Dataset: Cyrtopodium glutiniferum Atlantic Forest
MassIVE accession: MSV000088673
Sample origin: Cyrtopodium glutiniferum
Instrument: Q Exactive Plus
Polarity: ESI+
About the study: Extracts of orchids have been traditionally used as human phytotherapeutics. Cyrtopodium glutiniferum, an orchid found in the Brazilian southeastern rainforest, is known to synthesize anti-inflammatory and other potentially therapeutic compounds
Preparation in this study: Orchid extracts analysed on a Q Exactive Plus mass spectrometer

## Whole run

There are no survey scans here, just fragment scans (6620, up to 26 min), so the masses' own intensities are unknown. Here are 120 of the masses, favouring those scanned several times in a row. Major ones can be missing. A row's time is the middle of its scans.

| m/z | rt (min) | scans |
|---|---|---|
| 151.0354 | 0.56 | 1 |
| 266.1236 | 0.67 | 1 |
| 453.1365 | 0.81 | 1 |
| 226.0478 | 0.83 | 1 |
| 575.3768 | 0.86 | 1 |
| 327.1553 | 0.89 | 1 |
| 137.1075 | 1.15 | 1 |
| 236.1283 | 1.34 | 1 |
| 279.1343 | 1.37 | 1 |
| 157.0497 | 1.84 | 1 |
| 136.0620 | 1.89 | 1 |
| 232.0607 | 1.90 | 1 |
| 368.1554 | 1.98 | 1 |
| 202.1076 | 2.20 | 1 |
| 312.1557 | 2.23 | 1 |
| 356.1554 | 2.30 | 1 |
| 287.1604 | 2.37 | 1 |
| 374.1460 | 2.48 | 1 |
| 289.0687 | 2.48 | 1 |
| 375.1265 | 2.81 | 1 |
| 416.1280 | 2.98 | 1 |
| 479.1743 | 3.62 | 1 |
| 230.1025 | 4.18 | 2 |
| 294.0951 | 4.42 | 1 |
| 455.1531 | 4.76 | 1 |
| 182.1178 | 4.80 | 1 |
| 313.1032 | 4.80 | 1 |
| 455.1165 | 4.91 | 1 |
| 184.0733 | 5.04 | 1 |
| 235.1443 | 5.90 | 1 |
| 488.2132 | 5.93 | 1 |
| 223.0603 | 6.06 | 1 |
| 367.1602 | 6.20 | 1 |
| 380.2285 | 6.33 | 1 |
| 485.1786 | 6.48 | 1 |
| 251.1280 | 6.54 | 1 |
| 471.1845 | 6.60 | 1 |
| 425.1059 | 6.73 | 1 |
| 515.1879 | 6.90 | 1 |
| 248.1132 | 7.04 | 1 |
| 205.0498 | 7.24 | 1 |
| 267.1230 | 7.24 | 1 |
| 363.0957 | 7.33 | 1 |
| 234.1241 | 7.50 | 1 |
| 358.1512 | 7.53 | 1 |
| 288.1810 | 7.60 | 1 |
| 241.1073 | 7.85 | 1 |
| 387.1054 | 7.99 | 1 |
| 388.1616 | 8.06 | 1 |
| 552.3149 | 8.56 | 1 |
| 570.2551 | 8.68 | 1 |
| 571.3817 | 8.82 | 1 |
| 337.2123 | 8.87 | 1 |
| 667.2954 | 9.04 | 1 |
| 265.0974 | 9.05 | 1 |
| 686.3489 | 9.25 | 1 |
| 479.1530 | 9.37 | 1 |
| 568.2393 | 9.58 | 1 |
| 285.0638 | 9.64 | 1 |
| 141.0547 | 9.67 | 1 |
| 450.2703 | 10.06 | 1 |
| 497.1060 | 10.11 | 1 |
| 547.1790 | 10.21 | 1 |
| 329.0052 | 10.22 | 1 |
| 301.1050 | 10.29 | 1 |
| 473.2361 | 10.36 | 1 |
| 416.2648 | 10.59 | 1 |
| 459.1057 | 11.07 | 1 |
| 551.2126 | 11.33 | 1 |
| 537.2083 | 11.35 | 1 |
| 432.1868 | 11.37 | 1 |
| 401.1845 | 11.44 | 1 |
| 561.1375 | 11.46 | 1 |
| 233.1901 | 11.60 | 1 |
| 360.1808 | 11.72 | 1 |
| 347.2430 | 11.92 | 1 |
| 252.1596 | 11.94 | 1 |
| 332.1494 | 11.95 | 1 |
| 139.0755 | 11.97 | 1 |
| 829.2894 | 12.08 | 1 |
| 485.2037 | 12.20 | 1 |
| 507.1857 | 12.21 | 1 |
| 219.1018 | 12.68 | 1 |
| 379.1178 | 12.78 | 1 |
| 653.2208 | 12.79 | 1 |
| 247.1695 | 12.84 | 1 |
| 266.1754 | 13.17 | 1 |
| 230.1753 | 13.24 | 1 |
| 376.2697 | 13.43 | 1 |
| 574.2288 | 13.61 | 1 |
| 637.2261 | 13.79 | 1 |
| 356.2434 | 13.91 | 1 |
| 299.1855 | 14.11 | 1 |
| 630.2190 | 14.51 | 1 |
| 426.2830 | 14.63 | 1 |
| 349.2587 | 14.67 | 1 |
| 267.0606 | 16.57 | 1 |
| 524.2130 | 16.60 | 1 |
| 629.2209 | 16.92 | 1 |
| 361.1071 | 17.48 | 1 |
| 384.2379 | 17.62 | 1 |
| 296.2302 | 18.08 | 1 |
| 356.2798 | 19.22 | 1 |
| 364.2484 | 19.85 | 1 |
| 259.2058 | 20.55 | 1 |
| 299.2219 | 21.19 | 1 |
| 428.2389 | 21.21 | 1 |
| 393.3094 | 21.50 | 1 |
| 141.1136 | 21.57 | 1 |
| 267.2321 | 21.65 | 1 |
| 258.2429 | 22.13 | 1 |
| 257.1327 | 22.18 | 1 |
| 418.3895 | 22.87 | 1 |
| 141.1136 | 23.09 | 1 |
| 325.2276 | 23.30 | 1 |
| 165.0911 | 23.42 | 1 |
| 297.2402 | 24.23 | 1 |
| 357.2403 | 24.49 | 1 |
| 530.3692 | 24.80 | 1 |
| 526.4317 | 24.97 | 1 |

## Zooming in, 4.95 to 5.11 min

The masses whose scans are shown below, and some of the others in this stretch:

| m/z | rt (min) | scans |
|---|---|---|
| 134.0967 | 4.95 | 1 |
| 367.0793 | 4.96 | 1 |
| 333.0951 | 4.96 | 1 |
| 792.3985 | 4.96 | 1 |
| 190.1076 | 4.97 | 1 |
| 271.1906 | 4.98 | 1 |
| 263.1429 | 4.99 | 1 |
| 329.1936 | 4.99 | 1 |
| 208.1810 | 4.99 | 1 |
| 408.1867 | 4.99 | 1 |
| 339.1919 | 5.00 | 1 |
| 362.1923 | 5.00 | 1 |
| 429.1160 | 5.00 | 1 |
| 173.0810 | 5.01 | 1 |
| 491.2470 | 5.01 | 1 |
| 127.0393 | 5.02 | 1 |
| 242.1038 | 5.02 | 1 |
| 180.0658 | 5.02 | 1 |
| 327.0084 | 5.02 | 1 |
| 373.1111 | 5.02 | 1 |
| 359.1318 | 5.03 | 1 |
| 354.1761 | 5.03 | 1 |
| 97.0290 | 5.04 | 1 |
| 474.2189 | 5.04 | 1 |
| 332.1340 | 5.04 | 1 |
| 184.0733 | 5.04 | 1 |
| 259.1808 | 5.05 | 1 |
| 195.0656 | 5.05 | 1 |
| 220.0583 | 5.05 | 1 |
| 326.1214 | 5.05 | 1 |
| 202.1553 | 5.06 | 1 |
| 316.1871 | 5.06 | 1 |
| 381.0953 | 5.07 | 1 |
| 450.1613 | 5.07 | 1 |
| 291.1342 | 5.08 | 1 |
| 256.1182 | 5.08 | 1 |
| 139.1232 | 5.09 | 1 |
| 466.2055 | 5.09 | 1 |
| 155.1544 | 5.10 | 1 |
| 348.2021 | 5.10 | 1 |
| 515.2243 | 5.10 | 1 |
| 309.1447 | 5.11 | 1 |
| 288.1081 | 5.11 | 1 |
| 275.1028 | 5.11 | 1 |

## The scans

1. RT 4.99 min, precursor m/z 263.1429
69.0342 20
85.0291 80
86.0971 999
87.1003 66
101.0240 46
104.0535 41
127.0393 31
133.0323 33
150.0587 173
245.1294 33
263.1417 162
[M+H]+ of C11H22N2O3S; probably Leu-met, CSCCC(NC(=O)C(N)CC(C)C)C(=O)O or a near isomer. Class: Carboxylic acids and derivatives.
Peaks:
  85.0291 C4H5O2+
  86.0971 C5H12N+
  101.0240 C4H5O3+
  104.0535 C4H10NS+
  150.0587 C5H12NO2S+
  263.1417 C11H23N2O3S+ (precursor)
Chance of each structure for C11H22N2O3S [M+H]+:
  0.12 Leu-met, CSCCC(NC(=O)C(N)CC(C)C)C(=O)O
  0.07 H-Ile-Met-OH, CCC(C)C(N)C(=O)NC(CCSC)C(=O)O
  0.81 other

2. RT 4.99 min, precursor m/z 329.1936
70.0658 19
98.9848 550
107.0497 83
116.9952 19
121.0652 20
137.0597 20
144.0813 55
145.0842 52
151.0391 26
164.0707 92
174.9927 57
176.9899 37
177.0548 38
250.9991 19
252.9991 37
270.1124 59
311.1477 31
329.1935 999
Small ions: 144.0813 C10H10N+, 107.0497 C7H7O+.

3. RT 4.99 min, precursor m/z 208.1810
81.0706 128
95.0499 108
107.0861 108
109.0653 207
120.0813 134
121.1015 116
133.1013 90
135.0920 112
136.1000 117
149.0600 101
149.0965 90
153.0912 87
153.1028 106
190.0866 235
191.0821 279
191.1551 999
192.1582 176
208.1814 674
Ion formula probably C12H22N3+.
Peaks:
  81.0706 C6H9+
  107.0861 C8H11+
  120.0813 C8H10N+
  121.1015 C9H13+
  133.1013 C10H13+
  135.0920 C8H11N2+
  136.1000 C8H12N2+•
  191.1551 C12H19N2+
  208.1814 C12H22N3+ (precursor)

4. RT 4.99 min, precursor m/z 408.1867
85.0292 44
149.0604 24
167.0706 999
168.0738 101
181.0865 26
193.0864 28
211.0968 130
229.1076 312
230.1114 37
[M+NH4]+ of C17H26O10; a weak lead is COc1cc(CC(O)CO)cc(OC)c1OC1OC(CO)C(O)C(O)C1O or something close to it.
Peaks:
  85.0292 C4H5O2+
  167.0706 C9H11O3+
  211.0968 C11H15O4+
  229.1076 C11H17O5+
Chance of each structure for C17H26O10 [M+NH4]+:
  0.33 COc1cc(CC(O)CO)cc(OC)c1OC1OC(CO)C(O)C(O)C1O
  0.10 Todatriol glucoside, COc1cc(CC(O)COC2OC(CO)C(O)C(O)C2O)cc(O)c1OC
  0.06 COc1cc(CC(O)COC2OC(CO)C(O)C(O)C2O)cc(OC)c1O
  0.51 other

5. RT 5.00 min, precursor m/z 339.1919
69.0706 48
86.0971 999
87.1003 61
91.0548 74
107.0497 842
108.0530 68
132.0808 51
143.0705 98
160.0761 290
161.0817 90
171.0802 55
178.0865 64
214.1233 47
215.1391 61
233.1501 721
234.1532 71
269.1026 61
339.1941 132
Formula candidates: C17H27N2O5+ 0.60. Top candidate: [M+H]+ of C17H26N2O5. Under C17H27N2O5+: fragments: 233.1501 C10H21N2O4+, 215.1391 C10H19N2O3+, 214.1233 C14H16NO+, 178.0865 C10H12NO2+, 171.0802 C12H11O+, 160.0761 C10H10NO+, 143.0705 C7H11O3+, 132.0808 C9H10N+, 107.0497 C7H7O+, 91.0548 C7H7+, 86.0971 C5H12N+, 69.0706 C5H9+.

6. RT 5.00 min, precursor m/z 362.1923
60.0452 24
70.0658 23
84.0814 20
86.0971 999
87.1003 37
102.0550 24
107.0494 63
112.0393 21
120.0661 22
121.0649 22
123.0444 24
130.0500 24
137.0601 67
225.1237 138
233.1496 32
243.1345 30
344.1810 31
Formula candidates: C15H28N3O7+ 0.76. Top candidate: [M+H]+ of C15H27N3O7. Under C15H28N3O7+: assigned ions: 225.1237 C11H17N2O3+, 137.0601 C8H9O2+, 107.0494 C7H7O+, 86.0971 C5H12N+.

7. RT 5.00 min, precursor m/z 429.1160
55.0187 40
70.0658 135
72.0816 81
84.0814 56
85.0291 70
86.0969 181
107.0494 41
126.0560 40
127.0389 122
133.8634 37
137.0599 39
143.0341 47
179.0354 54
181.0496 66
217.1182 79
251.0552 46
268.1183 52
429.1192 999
Comes out with scan 4, and together they fit one molecule, C17H26O10, as [M+NH4]+ there and [M+K]+ here. Without that clue: Small ions: 107.0494 C7H7O+, 86.0969 C5H12N+, 85.0291 C4H5O2+, 84.0814 C5H10N+, 70.0658 C4H8N+. Commonly read as 86.0969 (leucine or isoleucine immonium), 84.0814 (lysine or pipecolate immonium), 70.0658 (proline immonium), though other structures fit.

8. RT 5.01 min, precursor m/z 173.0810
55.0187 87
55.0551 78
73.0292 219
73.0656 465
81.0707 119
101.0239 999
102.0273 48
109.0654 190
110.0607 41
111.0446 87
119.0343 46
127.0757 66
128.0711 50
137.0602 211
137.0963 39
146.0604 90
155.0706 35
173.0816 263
Composition C8H13O4+; not identified further.
Peaks:
  55.0187 C3H3O+
  55.0551 C4H7+
  73.0292 C3H5O2+
  73.0656 C4H9O+
  81.0707 C6H9+
  101.0239 C4H5O3+
  109.0654 C7H9O+
  111.0446 C6H7O2+
  119.0343 C4H7O4+
  127.0757 C7H11O2+
  137.0602 C8H9O2+
  173.0816 C8H13O4+ (precursor)

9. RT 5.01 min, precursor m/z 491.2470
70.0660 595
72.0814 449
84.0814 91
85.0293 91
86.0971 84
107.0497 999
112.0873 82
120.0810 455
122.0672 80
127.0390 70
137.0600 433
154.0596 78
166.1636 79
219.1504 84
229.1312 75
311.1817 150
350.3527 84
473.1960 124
Small ions: 120.0810 C8H10N+, 112.0873 C5H10N3+, 107.0497 C7H7O+, 86.0971 C5H12N+, 84.0814 C5H10N+, 72.0814 C4H10N+. Commonly read as 120.0810 (phenylalanine immonium), though other structures fit.

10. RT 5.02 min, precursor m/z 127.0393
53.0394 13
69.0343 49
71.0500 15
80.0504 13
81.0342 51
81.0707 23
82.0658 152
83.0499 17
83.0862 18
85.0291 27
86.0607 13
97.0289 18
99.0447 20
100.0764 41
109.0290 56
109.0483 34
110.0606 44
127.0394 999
Composition C6H7O3+; not identified further. Possibly formed in the source.

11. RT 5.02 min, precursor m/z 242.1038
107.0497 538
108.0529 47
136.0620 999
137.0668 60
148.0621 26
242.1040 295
Likely formula C12H11N5O ([M+H]+, ion C12H12N5O+). Class: Imidazopyrimidines.
Peaks:
  107.0497 C7H7O+
  136.0620 C5H6N5+
  242.1040 C12H12N5O+ (precursor)

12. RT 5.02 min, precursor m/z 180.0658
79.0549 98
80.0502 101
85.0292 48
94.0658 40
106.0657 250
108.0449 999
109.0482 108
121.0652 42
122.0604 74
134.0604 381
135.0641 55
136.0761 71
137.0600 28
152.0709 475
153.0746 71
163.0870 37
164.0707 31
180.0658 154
Composition C9H10NO3+; not identified further.
Peaks:
  79.0549 C6H7+
  80.0502 C5H6N+
  85.0292 C4H5O2+
  106.0657 C7H8N+
  108.0449 C6H6NO+
  121.0652 C8H9O+
  122.0604 C7H8NO+
  134.0604 C8H8NO+
  136.0761 C8H10NO+
  152.0709 C8H10NO2+
  180.0658 C9H10NO3+ (precursor)

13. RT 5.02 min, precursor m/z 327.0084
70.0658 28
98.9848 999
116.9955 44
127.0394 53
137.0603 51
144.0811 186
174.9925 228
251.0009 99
Ion formula probably C9H19Cl3O4P+.

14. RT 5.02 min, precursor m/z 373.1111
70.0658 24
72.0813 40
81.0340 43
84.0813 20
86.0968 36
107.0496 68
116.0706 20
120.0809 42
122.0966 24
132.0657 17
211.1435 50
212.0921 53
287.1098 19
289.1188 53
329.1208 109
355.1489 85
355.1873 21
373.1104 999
Small ions: 132.0657 C5H10NO3+, 122.0966 C8H12N+, 120.0809 C8H10N+, 107.0496 C7H7O+, 86.0968 C5H12N+, 84.0813 C5H10N+, 81.0340 C5H5O+, 72.0813 C4H10N+, 70.0658 C4H8N+. Commonly read as 120.0809 (phenylalanine immonium), 86.0968 (leucine or isoleucine immonium), 84.0813 (lysine or pipecolate immonium), though other structures fit.

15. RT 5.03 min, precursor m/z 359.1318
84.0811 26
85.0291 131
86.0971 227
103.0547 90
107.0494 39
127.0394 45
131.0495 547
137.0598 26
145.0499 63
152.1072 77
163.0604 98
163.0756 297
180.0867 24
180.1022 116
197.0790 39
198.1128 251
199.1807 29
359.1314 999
Small ions: 152.1072 C9H14NO+, 145.0499 C6H9O4+, 127.0394 C6H7O3+, 107.0494 C7H7O+, 103.0547 C8H7+, 86.0971 C5H12N+, 85.0291 C4H5O2+. Commonly read as 86.0971 (leucine or isoleucine immonium), though other structures fit.

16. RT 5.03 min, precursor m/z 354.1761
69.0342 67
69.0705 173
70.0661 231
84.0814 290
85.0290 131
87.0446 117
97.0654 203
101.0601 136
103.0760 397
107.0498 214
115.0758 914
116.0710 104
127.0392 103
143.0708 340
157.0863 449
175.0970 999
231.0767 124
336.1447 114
Ion formula probably C14H28NO9+.
Peaks:
  69.0342 C4H5O+
  69.0705 C5H9+
  85.0290 C4H5O2+
  87.0446 C4H7O2+
  97.0654 C6H9O+
  101.0601 C5H9O2+
  103.0760 C5H11O2+
  107.0498 C7H7O+
  115.0758 C6H11O2+
  127.0392 C6H7O3+
  143.0708 C7H11O3+
  157.0863 C8H13O3+
  175.0970 C8H15O4+

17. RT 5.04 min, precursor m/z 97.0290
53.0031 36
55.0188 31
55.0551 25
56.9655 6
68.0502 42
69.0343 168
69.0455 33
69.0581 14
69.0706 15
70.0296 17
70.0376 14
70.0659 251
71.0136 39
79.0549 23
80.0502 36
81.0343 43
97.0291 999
Precursor loses CO to 69.0343, C2H2O to 55.0188.

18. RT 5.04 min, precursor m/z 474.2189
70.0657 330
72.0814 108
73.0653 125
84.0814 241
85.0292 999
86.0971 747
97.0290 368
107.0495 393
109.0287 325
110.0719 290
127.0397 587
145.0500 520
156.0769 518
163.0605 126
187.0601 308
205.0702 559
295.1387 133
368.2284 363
Composition C18H36NO13+; not identified further.
Peaks:
  73.0653 C4H9O+
  85.0292 C4H5O2+
  97.0290 C5H5O2+
  107.0495 C7H7O+
  109.0287 C6H5O2+
  127.0397 C6H7O3+
  145.0500 C6H9O4+
  163.0605 C6H11O5+
  187.0601 C8H11O5+
  368.2284 C16H34NO8+

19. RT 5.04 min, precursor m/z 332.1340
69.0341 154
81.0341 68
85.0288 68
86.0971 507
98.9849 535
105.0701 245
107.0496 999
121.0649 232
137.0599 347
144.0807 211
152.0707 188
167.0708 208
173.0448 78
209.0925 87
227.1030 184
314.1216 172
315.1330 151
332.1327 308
Likely formula C14H21NO8 ([M+H]+, ion C14H22NO8+).
Peaks:
  69.0341 C4H5O+
  81.0341 C5H5O+
  85.0288 C4H5O2+
  86.0971 C5H12N+
  105.0701 C8H9+
  107.0496 C7H7O+
  121.0649 C8H9O+
  137.0599 C8H9O2+
  144.0807 C10H10N+
  152.0707 C8H10NO2+
  167.0708 C9H11O3+
  173.0448 C7H9O5+
  315.1330 C14H21NO7+•
  332.1327 C14H22NO8+ (precursor)

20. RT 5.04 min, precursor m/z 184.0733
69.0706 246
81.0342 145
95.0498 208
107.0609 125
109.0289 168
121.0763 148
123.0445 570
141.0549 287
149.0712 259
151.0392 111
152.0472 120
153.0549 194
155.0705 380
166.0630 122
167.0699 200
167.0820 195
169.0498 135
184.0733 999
Precursor loses H2O to 166.0630, CH4O to 152.0472. Small ions: 155.0705 C8H11O3+, 153.0549 C8H9O3+, 141.0549 C7H9O3+, 123.0445 C7H7O2+, 121.0763 C7H9N2+, 109.0289 C6H5O2+, 107.0609 C6H7N2+, 95.0498 C6H7O+, 81.0342 C5H5O+, 69.0706 C5H9+.

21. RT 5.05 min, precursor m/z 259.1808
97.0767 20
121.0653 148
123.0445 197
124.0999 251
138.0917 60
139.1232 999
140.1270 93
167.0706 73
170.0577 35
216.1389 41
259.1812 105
Formula candidates: C16H23N2O+ 0.78. Top candidate: [M+H]+ of C16H22N2O. Under C16H23N2O+: fragment formulas: 216.1389 C14H18NO+, 139.1232 C8H15N2+, 138.0917 C8H12NO+, 121.0653 C8H9O+.

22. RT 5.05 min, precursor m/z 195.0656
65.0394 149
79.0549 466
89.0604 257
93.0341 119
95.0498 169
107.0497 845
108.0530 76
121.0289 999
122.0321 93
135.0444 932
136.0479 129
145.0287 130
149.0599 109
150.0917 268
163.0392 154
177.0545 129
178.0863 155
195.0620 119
Likely formula C10H10O4 ([M+H]+, ion C10H11O4+).
Peaks:
  65.0394 C5H5+
  79.0549 C6H7+
  93.0341 C6H5O+
  95.0498 C6H7O+
  107.0497 C7H7O+
  121.0289 C7H5O2+
  135.0444 C8H7O2+
  145.0287 C9H5O2+
  149.0599 C9H9O2+
  163.0392 C9H7O3+
  177.0545 C10H9O3+

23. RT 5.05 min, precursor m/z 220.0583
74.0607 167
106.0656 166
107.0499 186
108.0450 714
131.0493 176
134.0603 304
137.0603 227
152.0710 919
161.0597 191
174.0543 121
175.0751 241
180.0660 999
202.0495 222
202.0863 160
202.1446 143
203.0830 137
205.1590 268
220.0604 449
Likely formula C11H9NO4 ([M+H]+, ion C11H10NO4+).
Peaks:
  106.0656 C7H8N+
  107.0499 C7H7O+
  108.0450 C6H6NO+
  131.0493 C9H7O+
  134.0603 C8H8NO+
  137.0603 C8H9O2+
  161.0597 C10H9O2+
  220.0604 C11H10NO4+ (precursor)

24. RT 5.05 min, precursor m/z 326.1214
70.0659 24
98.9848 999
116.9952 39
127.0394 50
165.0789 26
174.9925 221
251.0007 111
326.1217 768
Formula candidates: C13H21NNaO7+ 0.21.

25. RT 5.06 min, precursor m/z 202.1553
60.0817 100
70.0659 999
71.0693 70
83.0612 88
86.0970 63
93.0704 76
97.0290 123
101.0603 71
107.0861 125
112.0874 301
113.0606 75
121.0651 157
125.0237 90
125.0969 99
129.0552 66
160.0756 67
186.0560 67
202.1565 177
Small ions: 125.0969 C8H13O+, 113.0606 C6H9O2+, 112.0874 C5H10N3+, 107.0861 C8H11+, 101.0603 C5H9O2+, 93.0704 C7H9+, 86.0970 C5H12N+, 83.0612 C4H7N2+.

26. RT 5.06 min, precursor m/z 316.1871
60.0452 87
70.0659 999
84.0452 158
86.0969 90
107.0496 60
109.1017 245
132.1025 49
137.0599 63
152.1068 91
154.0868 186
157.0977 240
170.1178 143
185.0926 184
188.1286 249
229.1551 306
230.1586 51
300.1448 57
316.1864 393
[M+H]+ of C14H25N3O5; a weak lead is Ser-Pro-Ile, CCC(C)C(NC(=O)C1CCCN1C(=O)C(N)CO)C(=O)O or something close to it.
Peaks:
  60.0452 C2H6NO+
  70.0659 C4H8N+
  84.0452 C4H6NO+
  86.0969 C5H12N+
  107.0496 C7H7O+
  109.1017 C8H13+
  132.1025 C6H14NO2+
  137.0599 C8H9O2+
  152.1068 C9H14NO+
  154.0868 C8H12NO2+
  157.0977 C7H13N2O2+
  170.1178 C9H16NO2+
  185.0926 C8H13N2O3+
  188.1286 C9H18NO3+
  229.1551 C11H21N2O3+
  316.1864 C14H26N3O5+ (precursor)

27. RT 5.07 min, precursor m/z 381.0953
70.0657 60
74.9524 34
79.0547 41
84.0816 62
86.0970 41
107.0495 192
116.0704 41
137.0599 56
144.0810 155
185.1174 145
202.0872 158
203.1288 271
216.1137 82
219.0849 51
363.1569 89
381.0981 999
Small ions: 144.0810 C10H10N+, 107.0495 C7H7O+, 86.0970 C5H12N+, 84.0816 C5H10N+, 79.0547 C6H7+, 70.0657 C4H8N+. Commonly read as 84.0816 (lysine or pipecolate immonium), 70.0657 (proline immonium), though other structures fit.

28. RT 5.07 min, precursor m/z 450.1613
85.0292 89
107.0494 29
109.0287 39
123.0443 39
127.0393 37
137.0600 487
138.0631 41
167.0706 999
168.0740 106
Likely formula C18H24O12 ([M+NH4]+, ion C18H28NO12+).
Peaks:
  85.0292 C4H5O2+
  137.0600 C8H9O2+
  167.0706 C9H11O3+

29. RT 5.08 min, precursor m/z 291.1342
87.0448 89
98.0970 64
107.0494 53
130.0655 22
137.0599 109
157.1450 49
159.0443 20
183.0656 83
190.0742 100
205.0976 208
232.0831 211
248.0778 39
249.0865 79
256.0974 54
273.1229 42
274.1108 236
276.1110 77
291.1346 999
Likely formula C15H18N2O4 ([M+H]+, ion C15H19N2O4+).
Peaks:
  87.0448 C4H7O2+
  98.0970 C6H12N+
  107.0494 C7H7O+
  130.0655 C9H8N+
  137.0599 C8H9O2+
  159.0443 C10H7O2+
  183.0656 C9H11O4+
  190.0742 C10H10N2O2+•
  205.0976 C11H13N2O2+
  256.0974 C15H14NO3+
  276.1110 C14H16N2O4+•
  291.1346 C15H19N2O4+ (precursor)

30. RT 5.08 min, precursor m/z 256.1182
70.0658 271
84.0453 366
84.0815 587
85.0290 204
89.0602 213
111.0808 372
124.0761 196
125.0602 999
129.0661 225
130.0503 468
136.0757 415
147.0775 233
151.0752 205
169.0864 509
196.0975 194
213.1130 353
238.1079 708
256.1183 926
Composition C12H18NO5+; not identified further.
Peaks:
  70.0658 C4H8N+
  84.0453 C4H6NO+
  84.0815 C5H10N+
  85.0290 C4H5O2+
  89.0602 C4H9O2+
  111.0808 C7H11O+
  124.0761 C7H10NO+
  125.0602 C7H9O2+
  130.0503 C5H8NO3+
  136.0757 C8H10NO+
  151.0752 C9H11O2+
  169.0864 C9H13O3+
  196.0975 C10H14NO3+
  213.1130 C11H17O4+
  238.1079 C12H16NO4+
  256.1183 C12H18NO5+ (precursor)
Chance of each structure for C12H17NO5 [M+H]+:
  0.15 Rubrobramide, CC(C)CC12NC(=O)C3(O)C(=O)CC(C)(OC13)O2
  0.06 2-(hexa-2,4-dienoylamino)hexanedioic acid, CC=CC=CC(=O)NC(CCCC(=O)O)C(=O)O
  0.03 2-(hept-6-ynoylamino)pentanedioic acid, C#CCCCCC(=O)NC(CCC(=O)O)C(=O)O (in silico)
  0.76 other

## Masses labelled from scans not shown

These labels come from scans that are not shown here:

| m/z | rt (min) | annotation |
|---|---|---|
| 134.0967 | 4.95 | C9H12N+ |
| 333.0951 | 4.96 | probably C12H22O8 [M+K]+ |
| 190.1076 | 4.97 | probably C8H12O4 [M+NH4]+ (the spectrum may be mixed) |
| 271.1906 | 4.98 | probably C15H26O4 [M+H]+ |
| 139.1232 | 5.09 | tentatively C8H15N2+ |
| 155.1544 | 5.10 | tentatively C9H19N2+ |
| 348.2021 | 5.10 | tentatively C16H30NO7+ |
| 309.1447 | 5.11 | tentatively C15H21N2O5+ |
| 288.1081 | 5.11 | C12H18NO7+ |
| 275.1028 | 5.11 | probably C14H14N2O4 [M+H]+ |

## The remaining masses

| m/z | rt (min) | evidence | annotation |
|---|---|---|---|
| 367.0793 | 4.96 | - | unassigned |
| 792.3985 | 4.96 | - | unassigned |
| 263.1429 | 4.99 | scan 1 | likely Leu-met or an isomer, C11H22N2O3S [M+H]+ |
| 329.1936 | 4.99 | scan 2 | unassigned |
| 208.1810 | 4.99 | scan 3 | tentatively C12H22N3+ |
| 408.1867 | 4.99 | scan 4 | tentatively COc1cc(CC(O)CO)cc(OC)c1OC1OC(CO)C(O)C(O)C1O or an isomer, C17H26O10 [M+NH4]+ |
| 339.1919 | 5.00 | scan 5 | unassigned |
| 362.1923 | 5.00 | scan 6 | unassigned |
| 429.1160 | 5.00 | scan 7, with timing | probably [M+K]+ of the molecule that gives 408.1867 (tentatively COc1cc(CC(O)CO)cc(OC)c1OC1OC(CO)C(O)C(O)C1O or an isomer) |
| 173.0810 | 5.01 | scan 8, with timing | probably [M+H]+ of the molecule that gives 190.1076 (C8H12O4) |
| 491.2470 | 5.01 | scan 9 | unassigned |
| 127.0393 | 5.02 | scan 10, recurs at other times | probably C6H7O3+ (perhaps background, or a peak's tail) |
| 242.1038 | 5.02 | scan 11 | probably C12H11N5O [M+H]+ |
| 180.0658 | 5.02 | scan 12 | C9H10NO3+ |
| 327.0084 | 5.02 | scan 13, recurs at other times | tentatively C9H19Cl3O4P+ (perhaps background, or a peak's tail) |
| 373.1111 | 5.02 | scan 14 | unassigned |
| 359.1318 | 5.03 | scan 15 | unassigned |
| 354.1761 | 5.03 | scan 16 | tentatively C14H28NO9+ |
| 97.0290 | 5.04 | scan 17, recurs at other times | unassigned (perhaps background, or a peak's tail) |
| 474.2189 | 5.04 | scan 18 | C18H36NO13+ |
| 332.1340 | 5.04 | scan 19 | probably C14H21NO8 [M+H]+ |
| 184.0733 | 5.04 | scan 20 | unassigned |
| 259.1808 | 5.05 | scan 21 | unassigned |
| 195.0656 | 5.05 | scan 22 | probably C10H10O4 [M+H]+ |
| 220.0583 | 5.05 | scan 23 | probably C11H9NO4 [M+H]+ |
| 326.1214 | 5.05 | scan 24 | unassigned |
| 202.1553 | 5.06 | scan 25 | unassigned |
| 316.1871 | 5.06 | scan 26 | tentatively Ser-Pro-Ile or an isomer, C14H25N3O5 [M+H]+ |
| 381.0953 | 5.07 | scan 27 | unassigned |
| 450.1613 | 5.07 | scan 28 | probably C18H24O12 [M+NH4]+ |
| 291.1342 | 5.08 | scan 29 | probably C15H18N2O4 [M+H]+ |
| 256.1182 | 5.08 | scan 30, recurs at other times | C12H18NO5+ (perhaps background, or a peak's tail) |
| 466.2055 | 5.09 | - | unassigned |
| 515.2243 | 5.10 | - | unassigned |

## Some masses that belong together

- At 4.97 min, 2 masses probably come from one molecule, C8H12O4: 190.1076 [M+NH4]+ and 173.0810 [M+H]+.
- At 4.99 min, 2 masses probably come from one molecule, tentatively COc1cc(CC(O)CO)cc(OC)c1OC1OC(CO)C(O)C(O)C1O or an isomer (C17H26O10): 408.1867 [M+NH4]+ and 429.1160 [M+K]+.